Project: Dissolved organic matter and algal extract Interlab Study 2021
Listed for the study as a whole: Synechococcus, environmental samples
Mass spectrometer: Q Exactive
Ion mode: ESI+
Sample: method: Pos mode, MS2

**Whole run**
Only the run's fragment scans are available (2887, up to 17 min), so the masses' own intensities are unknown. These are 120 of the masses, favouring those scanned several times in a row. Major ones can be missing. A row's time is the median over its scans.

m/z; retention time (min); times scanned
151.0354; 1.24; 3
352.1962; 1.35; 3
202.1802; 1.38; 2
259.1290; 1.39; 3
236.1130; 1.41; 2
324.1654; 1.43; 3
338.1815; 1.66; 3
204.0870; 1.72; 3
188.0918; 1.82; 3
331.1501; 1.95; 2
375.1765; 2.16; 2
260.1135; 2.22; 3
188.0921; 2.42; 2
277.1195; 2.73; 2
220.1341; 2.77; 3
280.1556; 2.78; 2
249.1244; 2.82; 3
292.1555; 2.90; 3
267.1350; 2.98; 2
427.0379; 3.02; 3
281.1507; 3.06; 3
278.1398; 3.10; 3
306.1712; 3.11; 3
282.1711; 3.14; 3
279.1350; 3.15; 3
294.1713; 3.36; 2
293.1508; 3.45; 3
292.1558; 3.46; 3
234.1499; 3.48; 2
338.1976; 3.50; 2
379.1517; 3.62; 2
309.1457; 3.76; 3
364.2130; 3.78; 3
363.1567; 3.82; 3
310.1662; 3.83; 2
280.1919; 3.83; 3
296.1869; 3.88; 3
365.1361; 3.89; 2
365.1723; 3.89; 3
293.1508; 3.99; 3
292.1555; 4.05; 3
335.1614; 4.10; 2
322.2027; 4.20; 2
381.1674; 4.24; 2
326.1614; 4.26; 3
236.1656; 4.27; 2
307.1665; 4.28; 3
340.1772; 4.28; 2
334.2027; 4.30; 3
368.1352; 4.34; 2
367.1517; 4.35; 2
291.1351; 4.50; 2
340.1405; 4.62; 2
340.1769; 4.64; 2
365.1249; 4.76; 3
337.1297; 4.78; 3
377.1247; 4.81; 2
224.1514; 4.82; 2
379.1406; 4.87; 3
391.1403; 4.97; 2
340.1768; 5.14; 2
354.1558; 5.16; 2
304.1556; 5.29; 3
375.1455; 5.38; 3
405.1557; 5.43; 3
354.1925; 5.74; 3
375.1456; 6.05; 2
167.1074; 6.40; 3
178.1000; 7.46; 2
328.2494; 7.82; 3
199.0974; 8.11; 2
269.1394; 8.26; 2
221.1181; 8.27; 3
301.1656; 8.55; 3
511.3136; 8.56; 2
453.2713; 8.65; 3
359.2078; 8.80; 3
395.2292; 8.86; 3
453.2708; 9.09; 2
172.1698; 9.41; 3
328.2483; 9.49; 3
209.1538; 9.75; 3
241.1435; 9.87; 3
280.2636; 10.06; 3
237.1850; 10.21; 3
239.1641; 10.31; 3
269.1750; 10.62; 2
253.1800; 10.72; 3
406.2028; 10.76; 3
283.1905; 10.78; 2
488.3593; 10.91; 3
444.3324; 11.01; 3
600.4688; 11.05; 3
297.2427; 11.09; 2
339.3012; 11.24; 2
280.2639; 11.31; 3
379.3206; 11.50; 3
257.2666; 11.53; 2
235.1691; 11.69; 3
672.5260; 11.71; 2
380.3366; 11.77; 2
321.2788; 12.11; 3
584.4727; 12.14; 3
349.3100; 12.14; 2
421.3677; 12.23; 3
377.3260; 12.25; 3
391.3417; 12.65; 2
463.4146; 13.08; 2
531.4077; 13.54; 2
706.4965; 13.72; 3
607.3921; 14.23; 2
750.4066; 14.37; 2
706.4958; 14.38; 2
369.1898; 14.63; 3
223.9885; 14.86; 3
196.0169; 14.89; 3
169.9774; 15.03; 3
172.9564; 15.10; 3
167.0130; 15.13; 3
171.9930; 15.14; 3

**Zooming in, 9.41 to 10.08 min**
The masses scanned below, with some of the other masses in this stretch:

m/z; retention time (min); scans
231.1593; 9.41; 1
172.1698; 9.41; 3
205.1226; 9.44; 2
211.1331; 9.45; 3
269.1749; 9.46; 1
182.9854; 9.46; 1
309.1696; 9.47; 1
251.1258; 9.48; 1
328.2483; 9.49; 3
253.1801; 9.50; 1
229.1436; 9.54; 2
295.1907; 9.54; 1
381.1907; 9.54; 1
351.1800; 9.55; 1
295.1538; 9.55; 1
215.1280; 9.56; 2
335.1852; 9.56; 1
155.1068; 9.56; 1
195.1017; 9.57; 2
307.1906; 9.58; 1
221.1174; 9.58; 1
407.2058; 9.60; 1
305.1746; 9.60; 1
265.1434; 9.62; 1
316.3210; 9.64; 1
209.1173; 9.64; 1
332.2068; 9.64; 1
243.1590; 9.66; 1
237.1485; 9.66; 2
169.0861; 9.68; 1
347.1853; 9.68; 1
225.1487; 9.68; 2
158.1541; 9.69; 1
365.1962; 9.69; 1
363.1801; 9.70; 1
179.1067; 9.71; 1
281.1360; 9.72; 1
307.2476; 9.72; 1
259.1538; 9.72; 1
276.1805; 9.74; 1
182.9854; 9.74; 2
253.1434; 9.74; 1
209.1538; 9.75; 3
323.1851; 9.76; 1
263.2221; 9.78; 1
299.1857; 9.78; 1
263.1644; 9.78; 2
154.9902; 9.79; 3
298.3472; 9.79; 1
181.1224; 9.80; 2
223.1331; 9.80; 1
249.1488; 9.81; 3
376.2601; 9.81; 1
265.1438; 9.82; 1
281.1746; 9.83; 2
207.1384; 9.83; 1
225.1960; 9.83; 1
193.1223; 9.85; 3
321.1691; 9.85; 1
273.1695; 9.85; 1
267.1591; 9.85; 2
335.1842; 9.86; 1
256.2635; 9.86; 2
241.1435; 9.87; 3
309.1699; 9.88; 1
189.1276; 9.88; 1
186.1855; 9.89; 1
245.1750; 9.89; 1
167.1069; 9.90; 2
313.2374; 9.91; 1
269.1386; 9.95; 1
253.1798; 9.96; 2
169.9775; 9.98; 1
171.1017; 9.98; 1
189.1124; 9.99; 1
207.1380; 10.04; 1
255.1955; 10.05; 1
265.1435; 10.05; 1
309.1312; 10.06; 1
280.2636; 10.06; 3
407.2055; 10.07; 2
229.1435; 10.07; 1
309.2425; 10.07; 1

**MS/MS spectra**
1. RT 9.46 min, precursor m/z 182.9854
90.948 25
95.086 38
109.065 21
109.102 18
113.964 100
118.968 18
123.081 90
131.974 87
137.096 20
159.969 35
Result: Likely inorganic or metal-containing ion.

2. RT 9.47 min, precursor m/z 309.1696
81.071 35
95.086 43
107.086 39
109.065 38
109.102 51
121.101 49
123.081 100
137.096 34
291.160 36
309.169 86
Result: Best ion formula, uncertain: C17H25O5+.
Annotated peaks:
- 309.169: C17H25O5+ precursor
- 291.160: C17H23O4+ (H2O lost)
- 109.102: C8H13+
- 109.065: C7H9O+
- 107.086: C8H11+
- 95.086: C7H11+
- 81.071: C6H9+

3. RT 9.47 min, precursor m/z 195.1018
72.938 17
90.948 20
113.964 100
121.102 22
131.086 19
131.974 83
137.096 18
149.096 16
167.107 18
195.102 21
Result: Ion C11H15O3+, likely [M+H]+ of C11H14O3; structure open. Much of the strong signal is not assigned to this ion.

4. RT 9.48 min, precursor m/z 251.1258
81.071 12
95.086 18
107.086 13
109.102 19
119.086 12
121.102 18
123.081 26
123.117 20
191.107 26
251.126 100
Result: Ion C12H20NaO4+, likely [M+Na]+ of C12H20O4; structure open. A better scan would help confirm this.
Annotated peaks:
- 251.126: C12H20NaO4+ precursor
- 123.117: C9H15+
- 119.086: C9H11+
- 109.102: C8H13+
- 107.086: C8H11+
- 95.086: C7H11+
- 81.071: C6H9+

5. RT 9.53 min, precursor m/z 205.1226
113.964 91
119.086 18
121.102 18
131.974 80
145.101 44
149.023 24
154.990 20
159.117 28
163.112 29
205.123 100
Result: Ion formula C13H17O2+; adduct and structure open.
Annotated peaks:
- 205.123: C13H17O2+ precursor
- 163.112: C11H15O+ (C2H2O lost)
- 159.117: C12H15+ (CH2O2 lost)
- 145.101: C11H13+ (C2H4O2 lost)
- 119.086: C9H11+ (C4H6O2 lost)

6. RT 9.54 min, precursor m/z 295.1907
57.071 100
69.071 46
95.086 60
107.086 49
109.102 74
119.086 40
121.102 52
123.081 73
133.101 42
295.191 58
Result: Ion C17H27O4+, likely [M+H]+ of C17H26O4; structure open.
Annotated peaks:
- 295.191: C17H27O4+ precursor
- 119.086: C9H11+
- 109.102: C8H13+
- 107.086: C8H11+
- 95.086: C7H11+
- 69.071: C5H9+
- 57.071: C4H9+

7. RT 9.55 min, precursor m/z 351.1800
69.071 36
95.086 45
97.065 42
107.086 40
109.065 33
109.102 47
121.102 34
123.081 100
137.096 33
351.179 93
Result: Ion formula C19H27O6+; adduct and structure open. A better scan would help confirm this.
Annotated peaks:
- 351.179: C19H27O6+ precursor
- 109.102: C8H13+
- 109.065: C7H9O+
- 107.086: C8H11+
- 97.065: C6H9O+
- 95.086: C7H11+
- 69.071: C5H9+

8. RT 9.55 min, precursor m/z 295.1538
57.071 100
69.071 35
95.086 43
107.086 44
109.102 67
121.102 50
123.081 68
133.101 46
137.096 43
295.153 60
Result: Best ion formula, uncertain: C16H23O5+. This ion alone may not settle the call.
Annotated peaks:
- 295.153: C16H23O5+ precursor
- 109.102: C8H13+
- 107.086: C8H11+
- 95.086: C7H11+
- 69.071: C5H9+
- 57.071: C4H9+

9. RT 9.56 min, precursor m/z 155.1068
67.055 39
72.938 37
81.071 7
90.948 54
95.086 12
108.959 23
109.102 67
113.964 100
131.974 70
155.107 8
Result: Ion C9H15O2+, likely [M+H]+ of C9H14O2; structure open. Much of the strong signal is not assigned to this ion.

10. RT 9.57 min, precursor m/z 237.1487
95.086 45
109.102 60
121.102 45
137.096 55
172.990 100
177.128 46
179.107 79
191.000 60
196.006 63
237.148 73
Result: Ion C14H21O3+, likely [M+H]+ of C14H20O3; structure open.
Annotated peaks:
- 237.148: C14H21O3+ precursor
- 179.107: C11H15O2+ (C3H6O lost)
- 177.128: C12H17O+ (C2H4O2 lost)
- 109.102: C8H13+
- 95.086: C7H11+

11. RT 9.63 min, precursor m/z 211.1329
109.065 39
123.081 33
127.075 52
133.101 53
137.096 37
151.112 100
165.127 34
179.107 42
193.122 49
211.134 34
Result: Ion formula C12H19O3+; adduct and structure open.
Annotated peaks:
- 211.134: C12H19O3+ precursor
- 193.122: C12H17O2+ (H2O lost)
- 179.107: C11H15O2+ (CH4O lost)
- 165.127: C11H17O+ (CH2O2 lost)
- 151.112: C10H15O+ (C2H4O2 lost)
- 127.075: C7H11O2+ (C5H8O lost)
- 109.065: C7H9O+

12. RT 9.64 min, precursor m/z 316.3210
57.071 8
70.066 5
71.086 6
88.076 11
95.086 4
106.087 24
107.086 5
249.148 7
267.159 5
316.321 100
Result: Best ion formula, uncertain: C19H42NO2+. A better scan would help confirm this.
Annotated peaks:
- 316.321: C19H42NO2+ precursor
- 107.086: C8H11+
- 106.087: C4H12NO2+
- 95.086: C7H11+
- 88.076: C4H10NO+
- 71.086: C5H11+
- 70.066: C4H8N+
- 57.071: C4H9+
Structure candidates, most likely first:
- 2-[2-hydroxyethyl(pentadecyl)amino]ethanol, CCCCCCCCCCCCCCCN(CCO)CCO as [M+H]+, p=0.16
- Methyl stearate, CCCCCCCCCCCCCCCCCC(=O)OC as [M+NH4]+, p=0.12
- FA 19:0, CCCCCCCCCCCCCCCCCCC(=O)O as [M+NH4]+, p=0.08
- none of these, p=0.64

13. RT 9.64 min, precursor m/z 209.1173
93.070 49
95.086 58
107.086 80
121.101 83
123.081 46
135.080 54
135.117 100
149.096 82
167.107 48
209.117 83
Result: Ion formula C12H17O3+; adduct and structure open.
Annotated peaks:
- 209.117: C12H17O3+ precursor
- 167.107: C10H15O2+ (C2H2O lost)
- 149.096: C10H13O+ (C2H4O2 lost)
- 135.117: C10H15+ (C2H2O3 lost)
- 135.080: C9H11O+ (C3H6O2 lost)
- 107.086: C8H11+
- 95.086: C7H11+
- 93.070: C7H9+

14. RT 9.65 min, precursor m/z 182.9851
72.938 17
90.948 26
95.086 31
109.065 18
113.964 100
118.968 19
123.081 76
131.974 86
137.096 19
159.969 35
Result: Likely inorganic or metal-containing ion.

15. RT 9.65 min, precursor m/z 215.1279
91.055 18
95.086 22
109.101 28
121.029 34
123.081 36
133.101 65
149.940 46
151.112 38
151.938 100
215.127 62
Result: Ion C11H19O4+, likely [M+H]+ of C11H18O4; structure open. A better scan would help confirm this.
Annotated peaks:
- 215.127: C11H19O4+ precursor
- 151.112: C10H15O+ (CH2O2 + H2O lost)
- 109.101: C8H13+
- 95.086: C7H11+
- 91.055: C7H7+

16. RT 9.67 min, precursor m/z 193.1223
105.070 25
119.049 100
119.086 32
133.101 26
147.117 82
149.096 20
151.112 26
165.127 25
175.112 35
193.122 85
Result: Ion formula C12H17O2+; adduct and structure open. A better scan would help confirm this.
Annotated peaks:
- 193.122: C12H17O2+ precursor
- 175.112: C12H15O+ (H2O lost)
- 165.127: C11H17O+ (CO lost)
- 151.112: C10H15O+ (C2H2O lost)
- 149.096: C10H13O+ (C2H4O lost)
- 147.117: C11H15+ (CH2O2 lost)
- 119.086: C9H11+ (C3H6O2 lost)
- 119.049: C8H7O+ (C4H10O lost)
- 105.070: C8H9+ (C4H8O2 lost)

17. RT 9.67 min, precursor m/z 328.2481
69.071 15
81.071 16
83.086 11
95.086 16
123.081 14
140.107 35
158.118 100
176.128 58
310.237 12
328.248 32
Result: Tentatively CC(C)CC1NC(=O)CCCCCCCC(C)OC(=O)CC1O or a related isomer (C18H33NO4, [M+H]+).
Annotated peaks:
- 328.248: C18H34NO4+ precursor
- 310.237: C18H32NO3+ (H2O lost)
- 176.128: C8H18NO3+
- 158.118: C8H16NO2+
- 140.107: C8H14NO+
- 95.086: C7H11+
- 83.086: C6H11+
- 81.071: C6H9+
- 69.071: C5H9+

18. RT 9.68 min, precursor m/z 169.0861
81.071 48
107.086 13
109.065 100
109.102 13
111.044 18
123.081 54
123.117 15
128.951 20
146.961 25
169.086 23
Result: Ion C9H13O3+, likely [M+H]+ of C9H12O3; structure open.
Annotated peaks:
- 169.086: C9H13O3+ precursor
- 111.044: C6H7O2+ (C3H6O lost)
- 109.065: C7H9O+ (C2H4O2 lost)
- 107.086: C8H11+ (CH2O3 lost)
- 81.071: C6H9+ (C3H4O3 lost)
Structure candidates for C9H12O3 [M+H]+, most likely first:
- 3-methyl-2-(3-oxobutyl)-2H-furan-5-one, CC(=O)CCC1OC(=O)C=C1C, p=0.24
- 3,5-dimethyl-5-(2-oxopropyl)furan-2-one, CC(=O)CC1(C)C=C(C)C(=O)O1, p=0.14
- CC(=O)CCC1=C(C)COC1=O (in silico), p=0.05
- none of these, p=0.57

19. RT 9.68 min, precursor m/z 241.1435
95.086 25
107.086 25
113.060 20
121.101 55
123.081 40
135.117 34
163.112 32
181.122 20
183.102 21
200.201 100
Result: Best ion formula, uncertain: C13H21O4+.
Annotated peaks:
- 183.102: C10H15O3+ (C3H6O lost)
- 181.122: C11H17O2+ (C2H4O2 lost)
- 163.112: C11H15O+ (C2H6O3 lost)
- 135.117: C10H15+
- 113.060: C6H9O2+
- 107.086: C8H11+
- 95.086: C7H11+

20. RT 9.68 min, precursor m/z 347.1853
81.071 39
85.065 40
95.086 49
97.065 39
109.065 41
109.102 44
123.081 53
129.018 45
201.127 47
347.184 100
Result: Ion formula C20H27O5+; adduct and structure open.
Annotated peaks:
- 347.184: C20H27O5+ precursor
- 201.127: C14H17O+
- 129.018: C5H5O4+
- 109.102: C8H13+
- 109.065: C7H9O+
- 97.065: C6H9O+
- 95.086: C7H11+
- 85.065: C5H9O+
- 81.071: C6H9+

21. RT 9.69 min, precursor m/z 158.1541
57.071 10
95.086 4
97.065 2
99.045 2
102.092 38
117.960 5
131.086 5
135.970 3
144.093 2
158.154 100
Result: Ion C9H20NO+, likely [M+H]+ of C9H19NO; structure open. A better scan would help confirm this.
Annotated peaks:
- 158.154: C9H20NO+ precursor
- 102.092: C5H12NO+ (C4H8 lost)
- 95.086: C7H11+
- 57.071: C4H9+

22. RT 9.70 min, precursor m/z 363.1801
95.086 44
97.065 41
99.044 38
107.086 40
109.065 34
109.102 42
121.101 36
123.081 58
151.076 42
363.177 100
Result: Ion formula C20H27O6+; adduct and structure open.
Annotated peaks:
- 363.177: C20H27O6+ precursor
- 151.076: C9H11O2+
- 109.102: C8H13+
- 109.065: C7H9O+
- 107.086: C8H11+
- 99.044: C5H7O2+
- 97.065: C6H9O+
- 95.086: C7H11+

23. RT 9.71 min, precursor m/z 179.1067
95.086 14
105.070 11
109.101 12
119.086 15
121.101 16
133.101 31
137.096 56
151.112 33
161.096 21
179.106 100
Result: Ion formula C11H15O2+; adduct and structure open. Likely class: Organooxygen compounds.
Annotated peaks:
- 179.106: C11H15O2+ precursor
- 161.096: C11H13O+ (H2O lost)
- 151.112: C10H15O+ (CO lost)
- 119.086: C9H11+ (C2H4O2 lost)
- 109.101: C8H13+ (C3H2O2 lost)
- 105.070: C8H9+ (C3H6O2 lost)
- 95.086: C7H11+ (C4H4O2 lost)

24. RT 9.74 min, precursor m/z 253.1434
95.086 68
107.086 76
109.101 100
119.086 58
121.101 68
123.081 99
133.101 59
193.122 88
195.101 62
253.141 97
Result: Ion formula C14H21O4+; adduct and structure open.
Annotated peaks:
- 195.101: C11H15O3+ (C3H6O lost)
- 193.122: C12H17O2+ (C2H4O2 lost)
- 119.086: C9H11+
- 109.101: C8H13+
- 107.086: C8H11+
- 95.086: C7H11+

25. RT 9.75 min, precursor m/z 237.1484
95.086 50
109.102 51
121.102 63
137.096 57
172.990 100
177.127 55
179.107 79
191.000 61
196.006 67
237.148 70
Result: Ion C14H21O3+, likely [M+H]+ of C14H20O3; structure open.
Annotated peaks:
- 237.148: C14H21O3+ precursor
- 179.107: C11H15O2+ (C3H6O lost)
- 177.127: C12H17O+ (C2H4O2 lost)
- 109.102: C8H13+
- 95.086: C7H11+

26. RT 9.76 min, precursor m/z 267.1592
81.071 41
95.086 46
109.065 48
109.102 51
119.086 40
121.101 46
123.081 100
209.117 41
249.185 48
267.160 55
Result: Ion formula C15H23O4+; adduct and structure open.
Annotated peaks:
- 267.160: C15H23O4+ precursor
- 209.117: C12H17O3+ (C3H6O lost)
- 119.086: C9H11+
- 109.102: C8H13+
- 109.065: C7H9O+
- 95.086: C7H11+
- 81.071: C6H9+

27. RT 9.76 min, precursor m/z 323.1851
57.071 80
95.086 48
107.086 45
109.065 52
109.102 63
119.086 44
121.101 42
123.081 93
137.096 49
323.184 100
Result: Ion C18H27O5+, likely [M+H]+ of C18H26O5; structure open. A better scan would help confirm this.
Annotated peaks:
- 323.184: C18H27O5+ precursor
- 119.086: C9H11+
- 109.102: C8H13+
- 109.065: C7H9O+
- 107.086: C8H11+
- 95.086: C7H11+
- 57.071: C4H9+

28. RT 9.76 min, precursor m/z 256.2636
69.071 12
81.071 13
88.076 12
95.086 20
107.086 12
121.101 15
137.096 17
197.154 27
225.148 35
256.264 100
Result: Ion formula C16H34NO+; adduct and structure open. A better scan would help confirm this.

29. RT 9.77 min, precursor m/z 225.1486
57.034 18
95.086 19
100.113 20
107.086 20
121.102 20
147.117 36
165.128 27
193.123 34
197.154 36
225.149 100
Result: Ion formula C13H21O3+; adduct and structure open.
Annotated peaks:
- 225.149: C13H21O3+ precursor
- 197.154: C12H21O2+ (CO lost)
- 193.123: C12H17O2+ (CH4O lost)
- 165.128: C11H17O+ (C2H4O2 lost)
- 147.117: C11H15+ (C2H6O3 lost)
- 107.086: C8H11+
- 95.086: C7H11+
- 57.034: C3H5O+
Structure candidates for C13H20O3 [M+H]+, most likely first:
- Methyl jasmonate, CCC=CCC1C(=O)CCC1CC(=O)OC, p=0.19
- none of these, p=0.81

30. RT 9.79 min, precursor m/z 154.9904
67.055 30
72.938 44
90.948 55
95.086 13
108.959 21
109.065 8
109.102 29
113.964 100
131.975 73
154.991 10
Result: Reads as iron adduct ion (FeC4H7N2O+).

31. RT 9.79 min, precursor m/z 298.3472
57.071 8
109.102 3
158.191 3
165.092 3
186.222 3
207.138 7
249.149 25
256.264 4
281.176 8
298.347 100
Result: Best ion formula, uncertain: C20H44N+.

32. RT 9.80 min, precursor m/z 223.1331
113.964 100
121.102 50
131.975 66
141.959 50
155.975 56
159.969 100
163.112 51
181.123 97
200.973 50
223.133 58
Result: Ion formula C13H19O3+; adduct and structure open. A better scan would help confirm this.
Annotated peaks:
- 223.133: C13H19O3+ precursor
- 181.123: C11H17O2+ (C2H2O lost)
- 163.112: C11H15O+ (C2H4O2 lost)

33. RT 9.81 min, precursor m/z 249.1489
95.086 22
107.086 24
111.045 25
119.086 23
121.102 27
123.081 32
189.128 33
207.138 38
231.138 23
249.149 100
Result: Ion formula C15H21O3+; adduct and structure open.
Annotated peaks:
- 249.149: C15H21O3+ precursor
- 231.138: C15H19O2+ (H2O lost)
- 207.138: C13H19O2+ (C2H2O lost)
- 189.128: C13H17O+ (C2H4O2 lost)
- 119.086: C9H11+
- 111.045: C6H7O2+
- 107.086: C8H11+
- 95.086: C7H11+

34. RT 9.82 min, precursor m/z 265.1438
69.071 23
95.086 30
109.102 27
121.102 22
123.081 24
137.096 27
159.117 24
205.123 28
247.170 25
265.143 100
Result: Ion formula C15H21O4+; adduct and structure open.
Annotated peaks:
- 265.143: C15H21O4+ precursor
- 205.123: C13H17O2+ (C2H4O2 lost)
- 159.117: C12H15+
- 109.102: C8H13+
- 95.086: C7H11+
- 69.071: C5H9+

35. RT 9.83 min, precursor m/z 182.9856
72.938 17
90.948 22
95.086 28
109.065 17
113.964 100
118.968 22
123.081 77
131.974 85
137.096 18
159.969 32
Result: Likely inorganic or metal-containing ion.

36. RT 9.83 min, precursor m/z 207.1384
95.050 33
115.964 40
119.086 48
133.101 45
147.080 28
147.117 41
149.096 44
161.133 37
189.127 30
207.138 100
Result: Ion formula C13H19O2+; adduct and structure open. A better scan would help confirm this.
Annotated peaks:
- 207.138: C13H19O2+ precursor
- 189.127: C13H17O+ (H2O lost)
- 161.133: C12H17+ (CH2O2 lost)
- 149.096: C10H13O+ (C3H6O lost)
- 147.117: C11H15+ (C2H4O2 lost)
- 147.080: C10H11O+ (C3H8O lost)
- 119.086: C9H11+ (C4H8O2 lost)
- 95.050: C6H7O+

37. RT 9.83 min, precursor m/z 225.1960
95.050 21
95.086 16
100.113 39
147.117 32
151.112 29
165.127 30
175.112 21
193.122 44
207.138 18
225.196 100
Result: Tentatively Dicyclohexylurea, O=C(NC1CCCCC1)NC1CCCCC1 (C13H24N2O, [M+H]+).
Annotated peaks:
- 225.196: C13H25N2O+ precursor
- 165.127: C11H17O+ (C2H8N2 lost)
- 151.112: C10H15O+ (C3H10N2 lost)
- 147.117: C11H15+
- 100.113: C6H14N+
- 95.086: C7H11+
- 95.050: C6H7O+
Structure candidates for C13H24N2O [M+H]+, most likely first:
- Dicyclohexylurea, O=C(NC1CCCCC1)NC1CCCCC1, p=0.65
- none of these, p=0.35

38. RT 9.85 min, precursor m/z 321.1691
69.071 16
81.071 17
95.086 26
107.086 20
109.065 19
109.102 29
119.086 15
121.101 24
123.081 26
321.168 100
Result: Ion formula C18H25O5+; adduct and structure open. A better scan would help confirm this.
Annotated peaks:
- 321.168: C18H25O5+ precursor
- 119.086: C9H11+
- 109.102: C8H13+
- 109.065: C7H9O+
- 107.086: C8H11+
- 95.086: C7H11+
- 81.071: C6H9+
- 69.071: C5H9+

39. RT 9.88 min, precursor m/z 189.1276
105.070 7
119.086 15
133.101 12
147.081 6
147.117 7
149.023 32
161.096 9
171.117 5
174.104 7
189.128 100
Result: Ion formula C13H17O+; adduct and structure open.
Annotated peaks:
- 189.128: C13H17O+ precursor
- 171.117: C13H15+ (H2O lost)
- 161.096: C11H13O+ (C2H4 lost)
- 147.117: C11H15+ (C2H2O lost)
- 147.081: C10H11O+ (C3H6 lost)
- 119.086: C9H11+ (C4H6O lost)
- 105.070: C8H9+ (C5H8O lost)

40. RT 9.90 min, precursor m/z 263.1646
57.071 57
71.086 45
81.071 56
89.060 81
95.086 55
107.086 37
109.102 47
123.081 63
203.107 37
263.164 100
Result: Ion C16H23O3+, likely [M+H]+ of C16H22O3; structure open.
Annotated peaks:
- 263.164: C16H23O3+ precursor
- 203.107: C13H15O2+ (C3H8O lost)
- 109.102: C8H13+
- 107.086: C8H11+
- 95.086: C7H11+
- 81.071: C6H9+
- 71.086: C5H11+
- 57.071: C4H9+

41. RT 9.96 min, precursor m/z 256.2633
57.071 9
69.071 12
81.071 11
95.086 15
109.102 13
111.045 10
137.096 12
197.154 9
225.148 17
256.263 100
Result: Ion formula C16H34NO+; adduct and structure open. A better scan would help confirm this.
Annotated peaks:
- 256.263: C16H34NO+ precursor
- 109.102: C8H13+
- 95.086: C7H11+
- 81.071: C6H9+
- 69.071: C5H9+
- 57.071: C4H9+

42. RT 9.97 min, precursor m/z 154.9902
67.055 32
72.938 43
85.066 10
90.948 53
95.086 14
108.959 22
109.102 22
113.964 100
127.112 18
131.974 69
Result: Reads as iron adduct ion (FeC4H7N2O+).

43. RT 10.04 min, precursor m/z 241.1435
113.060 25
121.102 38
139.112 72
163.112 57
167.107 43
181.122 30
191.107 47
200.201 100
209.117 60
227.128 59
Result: Ion formula C13H21O4+; adduct and structure open.
Annotated peaks:
- 227.128: C12H19O4+ (CH2 lost)
- 209.117: C12H17O3+ (CH4O lost)
- 191.107: C12H15O2+
- 181.122: C11H17O2+ (C2H4O2 lost)
- 167.107: C10H15O2+ (C3H6O2 lost)
- 163.112: C11H15O+ (C2H6O3 lost)
- 139.112: C9H15O+
- 113.060: C6H9O2+

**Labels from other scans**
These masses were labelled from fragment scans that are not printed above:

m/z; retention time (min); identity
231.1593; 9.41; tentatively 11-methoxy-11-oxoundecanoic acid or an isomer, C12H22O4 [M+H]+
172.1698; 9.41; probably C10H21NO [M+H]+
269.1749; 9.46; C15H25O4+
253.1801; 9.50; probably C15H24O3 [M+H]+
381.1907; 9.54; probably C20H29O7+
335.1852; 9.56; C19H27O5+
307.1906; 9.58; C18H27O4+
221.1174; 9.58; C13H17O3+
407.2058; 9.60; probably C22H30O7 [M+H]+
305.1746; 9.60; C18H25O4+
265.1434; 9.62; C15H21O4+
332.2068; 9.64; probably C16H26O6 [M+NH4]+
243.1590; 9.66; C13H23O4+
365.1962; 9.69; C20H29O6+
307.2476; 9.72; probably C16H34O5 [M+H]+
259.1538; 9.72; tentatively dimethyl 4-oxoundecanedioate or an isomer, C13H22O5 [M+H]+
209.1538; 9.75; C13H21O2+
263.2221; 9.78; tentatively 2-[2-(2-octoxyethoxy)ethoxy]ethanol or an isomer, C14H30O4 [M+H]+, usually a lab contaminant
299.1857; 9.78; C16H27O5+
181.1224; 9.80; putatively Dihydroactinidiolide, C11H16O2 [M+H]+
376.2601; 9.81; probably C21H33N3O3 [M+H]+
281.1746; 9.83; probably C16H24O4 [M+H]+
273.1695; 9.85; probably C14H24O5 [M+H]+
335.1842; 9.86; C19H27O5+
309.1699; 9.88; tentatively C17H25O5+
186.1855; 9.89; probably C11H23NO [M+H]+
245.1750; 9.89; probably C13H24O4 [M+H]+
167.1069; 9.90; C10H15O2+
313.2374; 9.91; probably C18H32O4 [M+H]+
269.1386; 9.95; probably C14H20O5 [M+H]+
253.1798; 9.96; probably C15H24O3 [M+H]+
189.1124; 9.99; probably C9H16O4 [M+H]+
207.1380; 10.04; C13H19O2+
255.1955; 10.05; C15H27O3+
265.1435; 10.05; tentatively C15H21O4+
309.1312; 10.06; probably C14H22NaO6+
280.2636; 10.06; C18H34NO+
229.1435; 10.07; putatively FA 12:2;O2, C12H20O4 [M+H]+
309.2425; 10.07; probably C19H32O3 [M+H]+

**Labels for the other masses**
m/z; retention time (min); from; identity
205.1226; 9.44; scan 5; C13H17O2+
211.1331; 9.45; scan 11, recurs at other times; C12H19O3+ (perhaps background, or a peak's tail)
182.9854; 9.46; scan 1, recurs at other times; probably an inorganic or metal-containing ion (perhaps background, or a peak's tail)
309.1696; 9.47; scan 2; tentatively C17H25O5+
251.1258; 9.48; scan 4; probably C12H20O4 [M+Na]+
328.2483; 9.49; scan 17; tentatively CC(C)CC1NC(=O)CCCCCCCC(C)OC(=O)CC1O or an isomer, C18H33NO4 [M+H]+
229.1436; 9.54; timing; probably [M+H]+ of the molecule that gives 251.1258 (C12H20O4)
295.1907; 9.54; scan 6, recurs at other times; probably C17H26O4 [M+H]+ (perhaps background, or a peak's tail)
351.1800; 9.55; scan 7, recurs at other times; probably C19H27O6+ (perhaps background, or a peak's tail)
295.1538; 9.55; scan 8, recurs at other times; tentatively C16H23O5+ (perhaps background, or a peak's tail)
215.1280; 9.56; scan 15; probably C11H18O4 [M+H]+
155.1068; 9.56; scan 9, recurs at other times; probably C9H14O2 [M+H]+ (the spectrum may be mixed) (perhaps background, or a peak's tail)
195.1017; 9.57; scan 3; probably C11H14O3 [M+H]+ (the spectrum may be mixed)
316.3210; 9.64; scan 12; tentatively C19H42NO2+
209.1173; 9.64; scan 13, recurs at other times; C12H17O3+ (perhaps background, or a peak's tail)
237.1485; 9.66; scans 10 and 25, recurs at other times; probably C14H20O3 [M+H]+ (perhaps background, or a peak's tail)
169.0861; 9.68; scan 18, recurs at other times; probably C9H12O3 [M+H]+ (perhaps background, or a peak's tail)
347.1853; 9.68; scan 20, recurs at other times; C20H27O5+ (perhaps background, or a peak's tail)
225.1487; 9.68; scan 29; C13H21O3+
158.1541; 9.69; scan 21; probably C9H19NO [M+H]+
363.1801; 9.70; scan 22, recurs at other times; C20H27O6+ (perhaps background, or a peak's tail)
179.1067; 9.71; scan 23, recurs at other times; C11H15O2+ (perhaps background, or a peak's tail)
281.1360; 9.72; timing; probably [M+Na]+ of the molecule that gives 259.1538 (tentatively dimethyl 4-oxoundecanedioate or an isomer)
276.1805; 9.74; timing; probably [M+NH4]+ of the molecule that gives 259.1538 (tentatively dimethyl 4-oxoundecanedioate or an isomer)
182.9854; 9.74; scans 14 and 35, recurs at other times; probably an inorganic or metal-containing ion (perhaps background, or a peak's tail)
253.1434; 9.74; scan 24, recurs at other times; C14H21O4+ (perhaps background, or a peak's tail)
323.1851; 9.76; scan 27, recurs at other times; probably C18H26O5 [M+H]+ (perhaps background, or a peak's tail)
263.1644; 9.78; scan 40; probably C16H22O3 [M+H]+
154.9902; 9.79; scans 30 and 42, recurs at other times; probably an iron adduct ion (perhaps background, or a peak's tail)
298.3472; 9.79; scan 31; tentatively C20H44N+
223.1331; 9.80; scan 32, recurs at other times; probably C13H19O3+ (perhaps background, or a peak's tail)
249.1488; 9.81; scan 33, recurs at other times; C15H21O3+ (perhaps background, or a peak's tail)
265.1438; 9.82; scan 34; C15H21O4+
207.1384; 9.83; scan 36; probably C13H19O2+
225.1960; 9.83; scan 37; tentatively Dicyclohexylurea, C13H24N2O [M+H]+, usually a lab contaminant
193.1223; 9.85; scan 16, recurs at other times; probably C12H17O2+ (perhaps background, or a peak's tail)
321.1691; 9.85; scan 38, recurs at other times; probably C18H25O5+ (perhaps background, or a peak's tail)
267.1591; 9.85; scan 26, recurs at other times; C15H23O4+ (perhaps background, or a peak's tail)
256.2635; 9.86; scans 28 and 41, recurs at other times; probably C16H34NO+ (perhaps background, or a peak's tail)
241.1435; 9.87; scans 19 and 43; tentatively C13H21O4+
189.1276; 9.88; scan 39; C13H17O+
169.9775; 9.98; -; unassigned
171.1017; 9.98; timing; probably [M+H-H2O]+ of the molecule that gives 189.1124 (C9H16O4)
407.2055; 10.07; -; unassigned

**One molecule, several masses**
- At 9.48 min, 2 masses probably come from one molecule, C12H20O4: 251.1258 [M+Na]+ and 229.1436 [M+H]+.
- At 9.72 min, 3 masses probably come from one molecule, tentatively dimethyl 4-oxoundecanedioate or an isomer (C13H22O5): 259.1538 [M+H]+, 281.1360 [M+Na]+ and 276.1805 [M+NH4]+.
- At 9.99 min, 2 masses probably come from one molecule, C9H16O4: 189.1124 [M+H]+ and 171.1017 [M+H-H2O]+.